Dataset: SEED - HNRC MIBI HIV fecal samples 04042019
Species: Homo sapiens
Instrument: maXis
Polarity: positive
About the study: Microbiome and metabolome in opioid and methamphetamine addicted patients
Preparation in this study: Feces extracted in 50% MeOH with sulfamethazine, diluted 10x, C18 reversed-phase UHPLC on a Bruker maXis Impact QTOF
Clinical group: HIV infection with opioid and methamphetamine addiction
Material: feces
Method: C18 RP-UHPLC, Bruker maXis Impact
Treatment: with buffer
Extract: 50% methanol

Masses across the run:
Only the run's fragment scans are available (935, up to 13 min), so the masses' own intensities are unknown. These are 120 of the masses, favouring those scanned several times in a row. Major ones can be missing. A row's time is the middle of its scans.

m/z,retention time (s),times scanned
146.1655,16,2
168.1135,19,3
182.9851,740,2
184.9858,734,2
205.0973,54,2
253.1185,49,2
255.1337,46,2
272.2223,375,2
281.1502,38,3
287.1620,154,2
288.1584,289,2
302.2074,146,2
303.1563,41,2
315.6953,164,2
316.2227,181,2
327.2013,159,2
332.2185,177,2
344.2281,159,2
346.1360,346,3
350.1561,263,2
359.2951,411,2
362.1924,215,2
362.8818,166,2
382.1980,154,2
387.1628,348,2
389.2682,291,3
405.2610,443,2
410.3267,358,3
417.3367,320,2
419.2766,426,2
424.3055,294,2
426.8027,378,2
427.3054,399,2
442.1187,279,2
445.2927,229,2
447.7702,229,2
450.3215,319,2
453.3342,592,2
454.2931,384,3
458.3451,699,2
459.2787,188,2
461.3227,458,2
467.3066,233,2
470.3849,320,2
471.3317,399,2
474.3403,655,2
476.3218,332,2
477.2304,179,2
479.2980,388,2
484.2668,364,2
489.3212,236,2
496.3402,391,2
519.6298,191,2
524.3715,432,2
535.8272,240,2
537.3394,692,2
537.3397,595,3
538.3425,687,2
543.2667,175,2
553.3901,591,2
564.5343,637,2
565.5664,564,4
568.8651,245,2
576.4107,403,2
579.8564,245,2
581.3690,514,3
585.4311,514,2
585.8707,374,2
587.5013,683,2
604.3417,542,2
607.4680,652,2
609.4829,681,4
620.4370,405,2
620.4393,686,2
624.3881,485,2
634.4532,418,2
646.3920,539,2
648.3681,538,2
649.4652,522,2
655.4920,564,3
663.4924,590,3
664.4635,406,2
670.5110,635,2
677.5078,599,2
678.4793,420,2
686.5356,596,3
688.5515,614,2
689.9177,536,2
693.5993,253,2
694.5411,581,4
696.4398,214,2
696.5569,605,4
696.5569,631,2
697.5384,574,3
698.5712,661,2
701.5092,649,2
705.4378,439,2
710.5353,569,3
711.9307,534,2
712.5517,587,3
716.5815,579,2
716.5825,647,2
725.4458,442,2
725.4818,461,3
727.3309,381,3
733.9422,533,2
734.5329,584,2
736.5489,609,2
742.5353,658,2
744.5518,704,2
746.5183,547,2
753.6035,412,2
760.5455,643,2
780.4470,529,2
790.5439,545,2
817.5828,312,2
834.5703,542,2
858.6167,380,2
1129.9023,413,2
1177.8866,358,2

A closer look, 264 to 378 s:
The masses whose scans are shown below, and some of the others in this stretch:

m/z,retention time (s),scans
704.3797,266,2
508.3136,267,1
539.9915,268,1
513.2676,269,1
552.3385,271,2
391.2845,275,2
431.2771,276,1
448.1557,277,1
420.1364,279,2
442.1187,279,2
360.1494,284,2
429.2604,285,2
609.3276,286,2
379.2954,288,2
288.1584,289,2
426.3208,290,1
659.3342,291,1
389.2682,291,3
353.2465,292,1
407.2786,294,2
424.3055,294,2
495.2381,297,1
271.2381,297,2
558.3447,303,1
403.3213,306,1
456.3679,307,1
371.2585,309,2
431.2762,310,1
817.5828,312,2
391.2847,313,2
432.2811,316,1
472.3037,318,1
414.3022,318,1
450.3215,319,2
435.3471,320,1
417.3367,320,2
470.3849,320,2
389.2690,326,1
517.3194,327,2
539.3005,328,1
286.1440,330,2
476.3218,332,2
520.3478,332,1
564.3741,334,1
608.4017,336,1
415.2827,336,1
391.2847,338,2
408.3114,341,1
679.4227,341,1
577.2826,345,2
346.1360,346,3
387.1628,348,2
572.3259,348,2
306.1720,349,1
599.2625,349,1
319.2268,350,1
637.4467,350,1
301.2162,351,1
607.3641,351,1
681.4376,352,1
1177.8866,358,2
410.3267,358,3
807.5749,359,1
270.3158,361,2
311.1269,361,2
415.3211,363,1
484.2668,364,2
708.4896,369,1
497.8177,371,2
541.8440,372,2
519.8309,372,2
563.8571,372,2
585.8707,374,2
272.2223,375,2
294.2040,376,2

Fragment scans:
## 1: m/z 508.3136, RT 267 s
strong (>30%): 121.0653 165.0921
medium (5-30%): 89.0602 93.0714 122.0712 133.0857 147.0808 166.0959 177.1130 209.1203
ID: [M+NH4]+ of C24H42O10, probably OCCOCCOCCOCCOCCOCCOCCOCCOCCOc1ccccc1. Likely class: Phenol ethers.
Fragment ions:
  89.0602: C4H9O2+ (*CCOCCO)
  121.0653: C8H9O+ (*CCOc1ccccc1)
  133.0857: C6H13O3+ (*CCOCCOCCO)
  147.0808: C10H11O+
  165.0921: C10H13O2+ (*CCOCCOc1ccccc1)
  177.1130: C8H17O4+ (*CCOCCOCCOCCO)
  209.1203: C15H15N+•
Chance of each structure for C24H42O10 [M+NH4]+:
  0.75 OCCOCCOCCOCCOCCOCCOCCOCCOCCOc1ccccc1
  0.25 not listed

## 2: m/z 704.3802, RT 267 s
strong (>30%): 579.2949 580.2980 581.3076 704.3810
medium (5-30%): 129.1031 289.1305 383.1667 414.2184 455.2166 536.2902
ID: Unknown.

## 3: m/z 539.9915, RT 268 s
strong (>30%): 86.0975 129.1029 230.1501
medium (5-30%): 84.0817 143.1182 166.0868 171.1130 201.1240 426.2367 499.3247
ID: Fragments with one fitting formula: 171.1130 C8H15N2O2+, 166.0868 C9H12NO2+, 143.1182 C7H15N2O+, 129.1029 C6H13N2O+.

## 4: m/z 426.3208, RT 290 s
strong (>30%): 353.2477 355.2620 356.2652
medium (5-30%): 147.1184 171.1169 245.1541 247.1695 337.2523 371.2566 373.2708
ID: Composition C24H44NO5+; not identified further. Much of the strong signal is not assigned to this ion.

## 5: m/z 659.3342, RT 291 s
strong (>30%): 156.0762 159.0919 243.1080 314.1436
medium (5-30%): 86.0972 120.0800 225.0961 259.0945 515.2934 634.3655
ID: Fragments with one fitting formula: 159.0919 C10H11N2+.

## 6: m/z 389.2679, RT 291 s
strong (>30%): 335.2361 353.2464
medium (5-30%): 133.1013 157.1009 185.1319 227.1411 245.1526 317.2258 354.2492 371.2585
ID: Composition C24H37O4+; not identified further. Likely class: Steroids and steroid derivatives. Possibly formed in the source.
Fragment ions:
  133.1013: C10H13+
  157.1009: C12H13+
  185.1319: C14H17+
  317.2258: C24H29+
  371.2585: C24H35O3+ (H2O lost)

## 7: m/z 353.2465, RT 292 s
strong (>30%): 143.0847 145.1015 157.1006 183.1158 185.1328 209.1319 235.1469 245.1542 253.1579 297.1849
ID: Composition C24H33O2+; not identified further. Possibly formed in the source.

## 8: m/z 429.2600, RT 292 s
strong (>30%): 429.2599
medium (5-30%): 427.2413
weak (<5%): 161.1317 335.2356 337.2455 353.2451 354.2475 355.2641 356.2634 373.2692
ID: Tentative composition C24H38NaO5+. A better scan would help confirm this.

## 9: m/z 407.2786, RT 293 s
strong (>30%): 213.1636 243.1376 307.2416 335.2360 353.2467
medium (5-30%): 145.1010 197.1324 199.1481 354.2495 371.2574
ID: Composition C24H39O5+; not identified further. Possibly formed in the source.

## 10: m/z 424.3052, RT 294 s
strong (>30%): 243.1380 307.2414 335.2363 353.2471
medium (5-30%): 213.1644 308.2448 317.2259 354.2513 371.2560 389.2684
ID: [M+NH4]+ of C24H38O5, probably 3-alpha-7-beta-12-keto, CC(CCC(=O)O)C1CCC2C3C(O)CC4CC(O)CCC4(C)C3CC(=O)C12C. Likely class: Steroids and steroid derivatives.
Fragment ions:
  213.1644: C16H21+
  307.2414: C23H31+
  335.2363: C24H31O+
  353.2471: C24H33O2+
  389.2684: C24H37O4+ (H2O + NH3 lost)
Chance of each structure for C24H38O5 [M+NH4]+:
  0.79 3-alpha-7-beta-12-keto, CC(CCC(=O)O)C1CCC2C3C(O)CC4CC(O)CCC4(C)C3CC(=O)C12C
  0.21 not listed

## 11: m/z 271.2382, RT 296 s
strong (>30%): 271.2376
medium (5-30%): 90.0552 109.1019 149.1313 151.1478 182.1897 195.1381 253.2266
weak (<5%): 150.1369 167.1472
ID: Tentative composition C15H31N2O2+.
Fragment ions:
  90.0552: C3H8NO2+
  109.1019: C8H13+
  151.1478: C11H19+
  182.1897: C12H24N+ (C3H7NO2 lost)
  271.2376: precursor

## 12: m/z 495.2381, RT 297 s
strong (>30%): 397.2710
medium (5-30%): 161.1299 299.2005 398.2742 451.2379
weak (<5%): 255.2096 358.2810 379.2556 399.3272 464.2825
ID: C24H40NaO7S+; most likely C24H40O7S as [M+Na]+. No structure assigned. Likely class: Steroids and steroid derivatives.
Fragment ions:
  397.2710: C24H38NaO3+ (H2O4S lost)
Chance of each structure for C24H40O7S [M+Na]+:
  0.10 CC(CCC(=O)O)C1CCC2C3CCC4CC(OS(=O)(=O)O)CCC4(C)C3CC(O)C12C
  0.05 deoxycholic acid 12-sulfate, CC(CCC(=O)O)C1CCC2C3CCC4CC(O)CCC4(C)C3CC(OS(=O)(=O)O)C12C
  0.04 Ursodeoxycholic acid 3-sulfate, CC(CCC(=O)O)C1CCC2C3C(O)CC4CC(OS(=O)(=O)O)CCC4(C)C3CCC12C
  0.81 not listed

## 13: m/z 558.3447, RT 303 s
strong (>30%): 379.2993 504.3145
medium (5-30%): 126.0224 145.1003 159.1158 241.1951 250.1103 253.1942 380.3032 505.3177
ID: C29H52NO7S+; most likely C29H51NO7S as [M+H]+. No structure assigned. Likely class: Steroids and steroid derivatives.
Fragment ions:
  126.0224: C2H8NO3S+
  241.1951: C18H25+
  250.1103: C10H20NO4S+
  379.2993: C27H39O+
  504.3145: C29H46NO4S+ (3 H2O lost)
Chance of each structure for C29H51NO7S [M+H]+:
  0.44 CC(CCCC(C)C1CCC2C3C(O)CC4CC(O)CCC4(C)C3CC(O)C12C)C(=O)NCCS(=O)(=O)O
  0.56 not listed

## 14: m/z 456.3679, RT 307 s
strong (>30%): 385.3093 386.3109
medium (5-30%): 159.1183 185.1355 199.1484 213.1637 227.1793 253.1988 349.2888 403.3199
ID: No confident match or formula.

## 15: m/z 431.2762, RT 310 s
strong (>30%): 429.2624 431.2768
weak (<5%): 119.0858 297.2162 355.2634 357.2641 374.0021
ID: Tentative composition C24H40NaO5+. This ion alone may not settle the call.

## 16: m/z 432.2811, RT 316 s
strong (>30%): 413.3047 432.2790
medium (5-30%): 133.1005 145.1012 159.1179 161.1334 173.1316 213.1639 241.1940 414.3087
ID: Tentative composition C18H42NO10+. The call may need more than this one scan.

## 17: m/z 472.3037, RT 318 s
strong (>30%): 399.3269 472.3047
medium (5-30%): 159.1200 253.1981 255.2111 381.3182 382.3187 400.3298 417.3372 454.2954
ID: Composition C26H43NNaO5+; not identified further. This ion alone may not settle the call. Much of the strong signal is not assigned to this ion.

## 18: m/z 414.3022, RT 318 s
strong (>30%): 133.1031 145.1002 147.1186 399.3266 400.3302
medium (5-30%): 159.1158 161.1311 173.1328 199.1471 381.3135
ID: Composition C26H40NO3+; not identified further. Possibly formed in the source. Much of the strong signal is not assigned to this ion.

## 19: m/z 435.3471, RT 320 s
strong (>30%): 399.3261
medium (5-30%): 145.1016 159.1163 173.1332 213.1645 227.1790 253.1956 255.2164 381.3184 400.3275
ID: Likely Latimerol, CC(CCCC(CO)CO)C1CCC2C3C(O)CC4CC(O)CCC4(C)C3CC(O)C12C or a close isomer (C27H48O5, [M+H-H2O]+). Likely class: Steroids and steroid derivatives.
Fragment ions:
  145.1016: C11H13+
  159.1163: C12H15+
  173.1332: C13H17+
  213.1645: C16H21+
  227.1790: C17H23+
  399.3261: C27H43O2+ (2 H2O lost)

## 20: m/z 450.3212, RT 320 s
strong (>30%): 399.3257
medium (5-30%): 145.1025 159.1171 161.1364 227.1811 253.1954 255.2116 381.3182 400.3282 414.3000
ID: Composition C26H44NO5+; not identified further. Much of the strong signal is not assigned to this ion.

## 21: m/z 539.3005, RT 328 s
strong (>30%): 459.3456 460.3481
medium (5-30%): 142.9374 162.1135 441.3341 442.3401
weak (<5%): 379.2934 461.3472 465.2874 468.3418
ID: C27H48NaO7S+; most likely C27H48O7S as [M+Na]+. No structure assigned. Likely class: Steroids and steroid derivatives. This ion alone may not settle the call.
Fragment ions:
  441.3341: C27H46NaO3+ (H2O4S lost)
  459.3456: C27H48NaO4+ (SO3 lost)

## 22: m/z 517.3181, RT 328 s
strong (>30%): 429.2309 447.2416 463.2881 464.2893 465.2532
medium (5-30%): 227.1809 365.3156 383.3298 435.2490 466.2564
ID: Elutes with scan 21, and together they fit one molecule, C27H48O7S, as [M+Na]+ there and [M+H]+ here. That would make the ion C27H49O7S+.

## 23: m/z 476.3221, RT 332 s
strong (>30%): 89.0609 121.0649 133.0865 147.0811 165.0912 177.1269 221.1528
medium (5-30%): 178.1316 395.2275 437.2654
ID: C24H46NO8+; most likely C24H42O8 as [M+NH4]+. No structure assigned. A better scan would help confirm this.
Fragment ions:
  121.0649: C8H9O+
  133.0865: C6H13O3+
  147.0811: C10H11O+
  165.0912: C10H13O2+
  177.1269: C12H17O+
Chance of each structure for C24H42O8 [M+NH4]+:
  0.15 CC(C)(C)c1ccc(OCCOCCOCCOCCOCCOCCOCCO)cc1 (in silico)
  0.85 not listed

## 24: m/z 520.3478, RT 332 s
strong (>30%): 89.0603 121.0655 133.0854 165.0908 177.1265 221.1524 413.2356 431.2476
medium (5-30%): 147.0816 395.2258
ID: Tentative composition C26H50NO9+. A better scan would help confirm this.

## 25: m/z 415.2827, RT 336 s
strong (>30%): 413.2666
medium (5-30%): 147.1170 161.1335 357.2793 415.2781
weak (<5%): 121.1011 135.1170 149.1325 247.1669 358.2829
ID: Composition C24H40NaO4+; not identified further.

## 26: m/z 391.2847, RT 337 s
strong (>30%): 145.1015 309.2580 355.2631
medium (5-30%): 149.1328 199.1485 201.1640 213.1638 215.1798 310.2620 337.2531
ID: [M+H]+ of 12-Ketolithocholic acid (C24H38O4); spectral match. CC(CCC(=O)O)C1CCC2C3CCC4CC(O)CCC4(C)C3CC(=O)C12C. Class: Steroids and steroid derivatives.
Fragment ions:
  145.1015: C11H13+
  149.1328: C11H17+
  199.1485: C15H19+
  201.1640: C15H21+
  213.1638: C16H21+
  215.1798: C16H23+
  309.2580: C23H33+
  337.2531: C24H33O+ (3 H2O lost)
  355.2631: C24H35O2+ (2 H2O lost)

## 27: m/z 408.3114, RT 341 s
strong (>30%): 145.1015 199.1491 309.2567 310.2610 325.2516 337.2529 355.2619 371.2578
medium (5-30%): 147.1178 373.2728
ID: Appears at about the same time as scan 26, and the two masses fit one molecule, C24H38O4, as [M+H]+ there and [M+NH4]+ here. So this ion is probably C24H42NO4+.

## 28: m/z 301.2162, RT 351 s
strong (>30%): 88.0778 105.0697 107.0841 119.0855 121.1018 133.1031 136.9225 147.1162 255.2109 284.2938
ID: Composition C20H29O2+; not identified further.

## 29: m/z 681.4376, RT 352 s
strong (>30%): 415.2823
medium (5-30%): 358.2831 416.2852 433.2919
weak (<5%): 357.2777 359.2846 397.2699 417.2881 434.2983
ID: Not annotated.

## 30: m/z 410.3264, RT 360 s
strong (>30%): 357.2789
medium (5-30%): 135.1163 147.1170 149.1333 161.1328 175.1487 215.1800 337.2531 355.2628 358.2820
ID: Likely Deoxycholic acid, CC(CCC(=O)O)C1CCC2C3CCC4CC(O)CCC4(C)C3CC(O)C12C or a close isomer (C24H40O4, [M+NH4]+). Likely class: Steroids and steroid derivatives.
Fragment ions:
  135.1163: C10H15+
  147.1170: C11H15+
  149.1333: C11H17+
  161.1328: C12H17+
  175.1487: C13H19+
  215.1800: C16H23+
  357.2789: C24H37O2+ (2 H2O + NH3 lost)
Chance of each structure for C24H40O4 [M+NH4]+:
  0.29 Deoxycholic acid, CC(CCC(=O)O)C1CCC2C3CCC4CC(O)CCC4(C)C3CC(O)C12C
  0.12 Hyodeoxycholic acid, CC(CCC(=O)O)C1CCC2C3CC(O)C4CC(O)CCC4(C)C3CCC12C
  0.08 ChenoDeoxyCholic acid, CC(CCC(=O)O)C1CCC2C3C(O)CC4CC(O)CCC4(C)C3CCC12C
  0.07 3beta,4beta-Dihydroxy-5beta-cholan-24-oic acid, CC(CCC(=O)O)C1CCC2C3CCC4C(O)C(O)CCC4(C)C3CCC12C
  0.05 CC(CCC(=O)O)C1CCC2C3CCC4CCC(O)C(O)C4(C)C3CCC12C
  0.39 not listed

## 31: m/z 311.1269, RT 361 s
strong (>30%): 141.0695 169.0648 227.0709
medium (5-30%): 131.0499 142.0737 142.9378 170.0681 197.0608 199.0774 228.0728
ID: Fragments with one fitting formula: 141.0695 C11H9+. Formula candidates: C14H20ClN4O2+ 0.22.

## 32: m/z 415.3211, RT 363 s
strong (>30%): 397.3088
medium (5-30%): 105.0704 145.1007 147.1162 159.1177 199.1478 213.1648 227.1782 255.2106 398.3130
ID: Composition C27H43O3+; not identified further.

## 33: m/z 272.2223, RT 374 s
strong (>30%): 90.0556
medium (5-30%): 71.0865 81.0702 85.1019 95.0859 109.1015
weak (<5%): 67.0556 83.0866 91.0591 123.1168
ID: Likely 2-(dodecanoylamino)propanoic acid, CCCCCCCCCCCC(=O)NC(C)C(=O)O or a close isomer (C15H29NO3, [M+H]+). Likely class: Carboxylic acids and derivatives.
Fragment ions:
  71.0865: C5H11+
  81.0702: C6H9+
  85.1019: C6H13+
  90.0556: C3H8NO2+
  95.0859: C7H11+
  109.1015: C8H13+
Chance of each structure for C15H29NO3 [M+H]+:
  0.41 2-(dodecanoylamino)propanoic acid, CCCCCCCCCCCC(=O)NC(C)C(=O)O
  0.17 N-Dodecanoyl-N-methylglycine, CCCCCCCCCCCC(=O)N(C)CC(=O)O
  0.42 not listed

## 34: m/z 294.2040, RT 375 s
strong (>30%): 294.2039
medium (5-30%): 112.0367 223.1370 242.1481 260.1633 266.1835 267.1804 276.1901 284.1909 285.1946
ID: Elutes with scan 33, and together they fit one molecule, C15H29NO3, as [M+H]+ there and [M+Na]+ here. Going by this scan only: Likely N-Dodecanoyl-N-methylglycine, CCCCCCCCCCCC(=O)N(C)CC(=O)O or a close isomer (C15H29NO3, [M+Na]+).

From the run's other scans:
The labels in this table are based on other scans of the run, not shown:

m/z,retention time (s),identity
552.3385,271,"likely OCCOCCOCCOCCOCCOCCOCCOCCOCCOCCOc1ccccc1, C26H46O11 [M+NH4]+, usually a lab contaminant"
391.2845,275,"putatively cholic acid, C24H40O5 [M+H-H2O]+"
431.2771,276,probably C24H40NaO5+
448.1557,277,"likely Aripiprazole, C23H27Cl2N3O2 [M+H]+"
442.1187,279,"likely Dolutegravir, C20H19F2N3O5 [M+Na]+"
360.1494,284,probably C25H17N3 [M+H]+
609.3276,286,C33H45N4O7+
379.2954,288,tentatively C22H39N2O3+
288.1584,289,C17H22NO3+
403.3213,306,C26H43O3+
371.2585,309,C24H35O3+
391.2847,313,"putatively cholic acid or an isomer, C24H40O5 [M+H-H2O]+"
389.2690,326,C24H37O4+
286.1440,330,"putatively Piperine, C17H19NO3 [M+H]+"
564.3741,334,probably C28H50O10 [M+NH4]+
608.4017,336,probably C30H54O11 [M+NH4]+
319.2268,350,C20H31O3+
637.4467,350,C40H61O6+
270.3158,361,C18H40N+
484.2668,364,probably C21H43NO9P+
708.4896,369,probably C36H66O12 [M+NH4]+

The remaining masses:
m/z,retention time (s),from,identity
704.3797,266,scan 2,unknown
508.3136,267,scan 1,"likely OCCOCCOCCOCCOCCOCCOCCOCCOCCOc1ccccc1, C24H42O10 [M+NH4]+, usually a lab contaminant"
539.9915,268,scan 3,unknown
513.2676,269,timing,"probably [M+Na]+ of the molecule that gives 508.3136 (likely OCCOCCOCCOCCOCCOCCOCCOCCOCCOc1ccccc1), usually a lab contaminant"
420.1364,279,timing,probably [M+H]+ of the molecule that gives 442.1187 (likely Dolutegravir)
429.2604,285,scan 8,tentatively C24H38NaO5+
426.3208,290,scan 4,probably C24H44NO5+ (the spectrum may be mixed)
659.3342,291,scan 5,unknown
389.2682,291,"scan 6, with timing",probably [M+H-H2O]+ of the molecule that gives 424.3055 (likely 3-alpha-7-beta-12-keto)
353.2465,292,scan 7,probably C24H33O2+
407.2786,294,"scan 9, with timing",probably [M+H]+ of the molecule that gives 424.3055 (likely 3-alpha-7-beta-12-keto)
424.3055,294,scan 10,"likely 3-alpha-7-beta-12-keto, C24H38O5 [M+NH4]+"
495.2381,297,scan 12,probably C24H40O7S [M+Na]+
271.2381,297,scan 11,tentatively C15H31N2O2+
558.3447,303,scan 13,probably C29H51NO7S [M+H]+
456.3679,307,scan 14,unknown
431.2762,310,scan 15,tentatively C24H40NaO5+
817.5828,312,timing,probably [2M+H]+ of the molecule that gives 391.2847 (putatively cholic acid or an isomer)
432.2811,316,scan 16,tentatively C18H42NO10+
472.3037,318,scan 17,probably C26H43NNaO5+ (the spectrum may be mixed)
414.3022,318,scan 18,probably C26H40NO3+ (the spectrum may be mixed)
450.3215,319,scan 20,probably C26H44NO5+ (the spectrum may be mixed)
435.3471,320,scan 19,"likely Latimerol or an isomer, C27H48O5 [M+H-H2O]+"
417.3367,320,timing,probably [M+H-2H2O]+ of the molecule that gives 435.3471 (likely Latimerol or an isomer)
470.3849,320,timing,probably [M+NH4]+ of the molecule that gives 435.3471 (likely Latimerol or an isomer)
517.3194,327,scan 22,probably C27H48O7S [M+H]+
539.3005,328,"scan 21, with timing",probably [M+Na]+ of the molecule that gives 517.3194 (C27H48O7S)
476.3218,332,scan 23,probably C24H42O8 [M+NH4]+
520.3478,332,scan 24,tentatively C26H50NO9+
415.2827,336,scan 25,probably C24H40NaO4+
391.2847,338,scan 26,"putatively 12-Ketolithocholic acid, C24H38O4 [M+H]+"
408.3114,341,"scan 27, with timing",probably [M+NH4]+ of the molecule that gives 391.2847 (putatively 12-Ketolithocholic acid)
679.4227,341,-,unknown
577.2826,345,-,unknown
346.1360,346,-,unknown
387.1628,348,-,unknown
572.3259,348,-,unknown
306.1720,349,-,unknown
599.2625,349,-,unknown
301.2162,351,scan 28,probably C20H29O2+
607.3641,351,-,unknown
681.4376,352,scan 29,unknown
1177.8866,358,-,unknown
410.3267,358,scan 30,"likely Deoxycholic acid or an isomer, C24H40O4 [M+NH4]+"
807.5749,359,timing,probably [2M+Na]+ of the molecule that gives 410.3267 (likely Deoxycholic acid or an isomer)
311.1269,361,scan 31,unknown
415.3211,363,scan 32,probably C27H43O3+
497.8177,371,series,"probably a PEG-type polymer or detergent, one of a series with steps of C2H4O"
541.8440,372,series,"probably a PEG-type polymer or detergent, one of a series with steps of C2H4O"
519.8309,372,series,"probably a PEG-type polymer or detergent, one of a series with steps of C2H4O"
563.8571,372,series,"probably a PEG-type polymer or detergent, one of a series with steps of C2H4O"
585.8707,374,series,"probably a PEG-type polymer or detergent, one of a series with steps of C2H4O"
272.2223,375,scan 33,"likely 2-(dodecanoylamino)propanoic acid or an isomer, C15H29NO3 [M+H]+"
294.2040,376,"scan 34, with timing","likely N-Dodecanoyl-N-methylglycine or an isomer, C15H29NO3 [M+Na]+, usually a lab contaminant, though it may just be [M+Na]+ of the molecule that gives 272.2223 (likely 2-(dodecanoylamino)propanoic acid or an isomer)"

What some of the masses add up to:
- At 267 s, 2 masses probably come from one molecule, likely OCCOCCOCCOCCOCCOCCOCCOCCOCCOc1ccccc1 (C24H42O10), usually a lab contaminant: 508.3136 [M+NH4]+ and 513.2676 [M+Na]+.
- At 279 s, 2 masses probably come from one molecule, likely Dolutegravir (C20H19F2N3O5): 442.1187 [M+Na]+ and 420.1364 [M+H]+.
- At 294 s, 3 masses probably come from one molecule, likely 3-alpha-7-beta-12-keto (C24H38O5): 424.3055 [M+NH4]+, 407.2786 [M+H]+ and 389.2682 [M+H-H2O]+.
- At 313 s, 2 masses probably come from one molecule, putatively cholic acid or an isomer (C24H40O5): 391.2847 [M+H-H2O]+ and 817.5828 [2M+H]+.
- At 320 s, 3 masses probably come from one molecule, likely Latimerol or an isomer (C27H48O5): 435.3471 [M+H-H2O]+, 470.3849 [M+NH4]+ and 417.3367 [M+H-2H2O]+.
- At 327 s, 2 masses probably come from one molecule, C27H48O7S: 517.3194 [M+H]+ and 539.3005 [M+Na]+.
- At 338 s, 2 masses probably come from one molecule, putatively 12-Ketolithocholic acid (C24H38O4): 391.2847 [M+H]+ and 408.3114 [M+NH4]+.
- At 358 s, 2 masses probably come from one molecule, likely Deoxycholic acid or an isomer (C24H40O4): 410.3267 [M+NH4]+ and 807.5749 [2M+Na]+.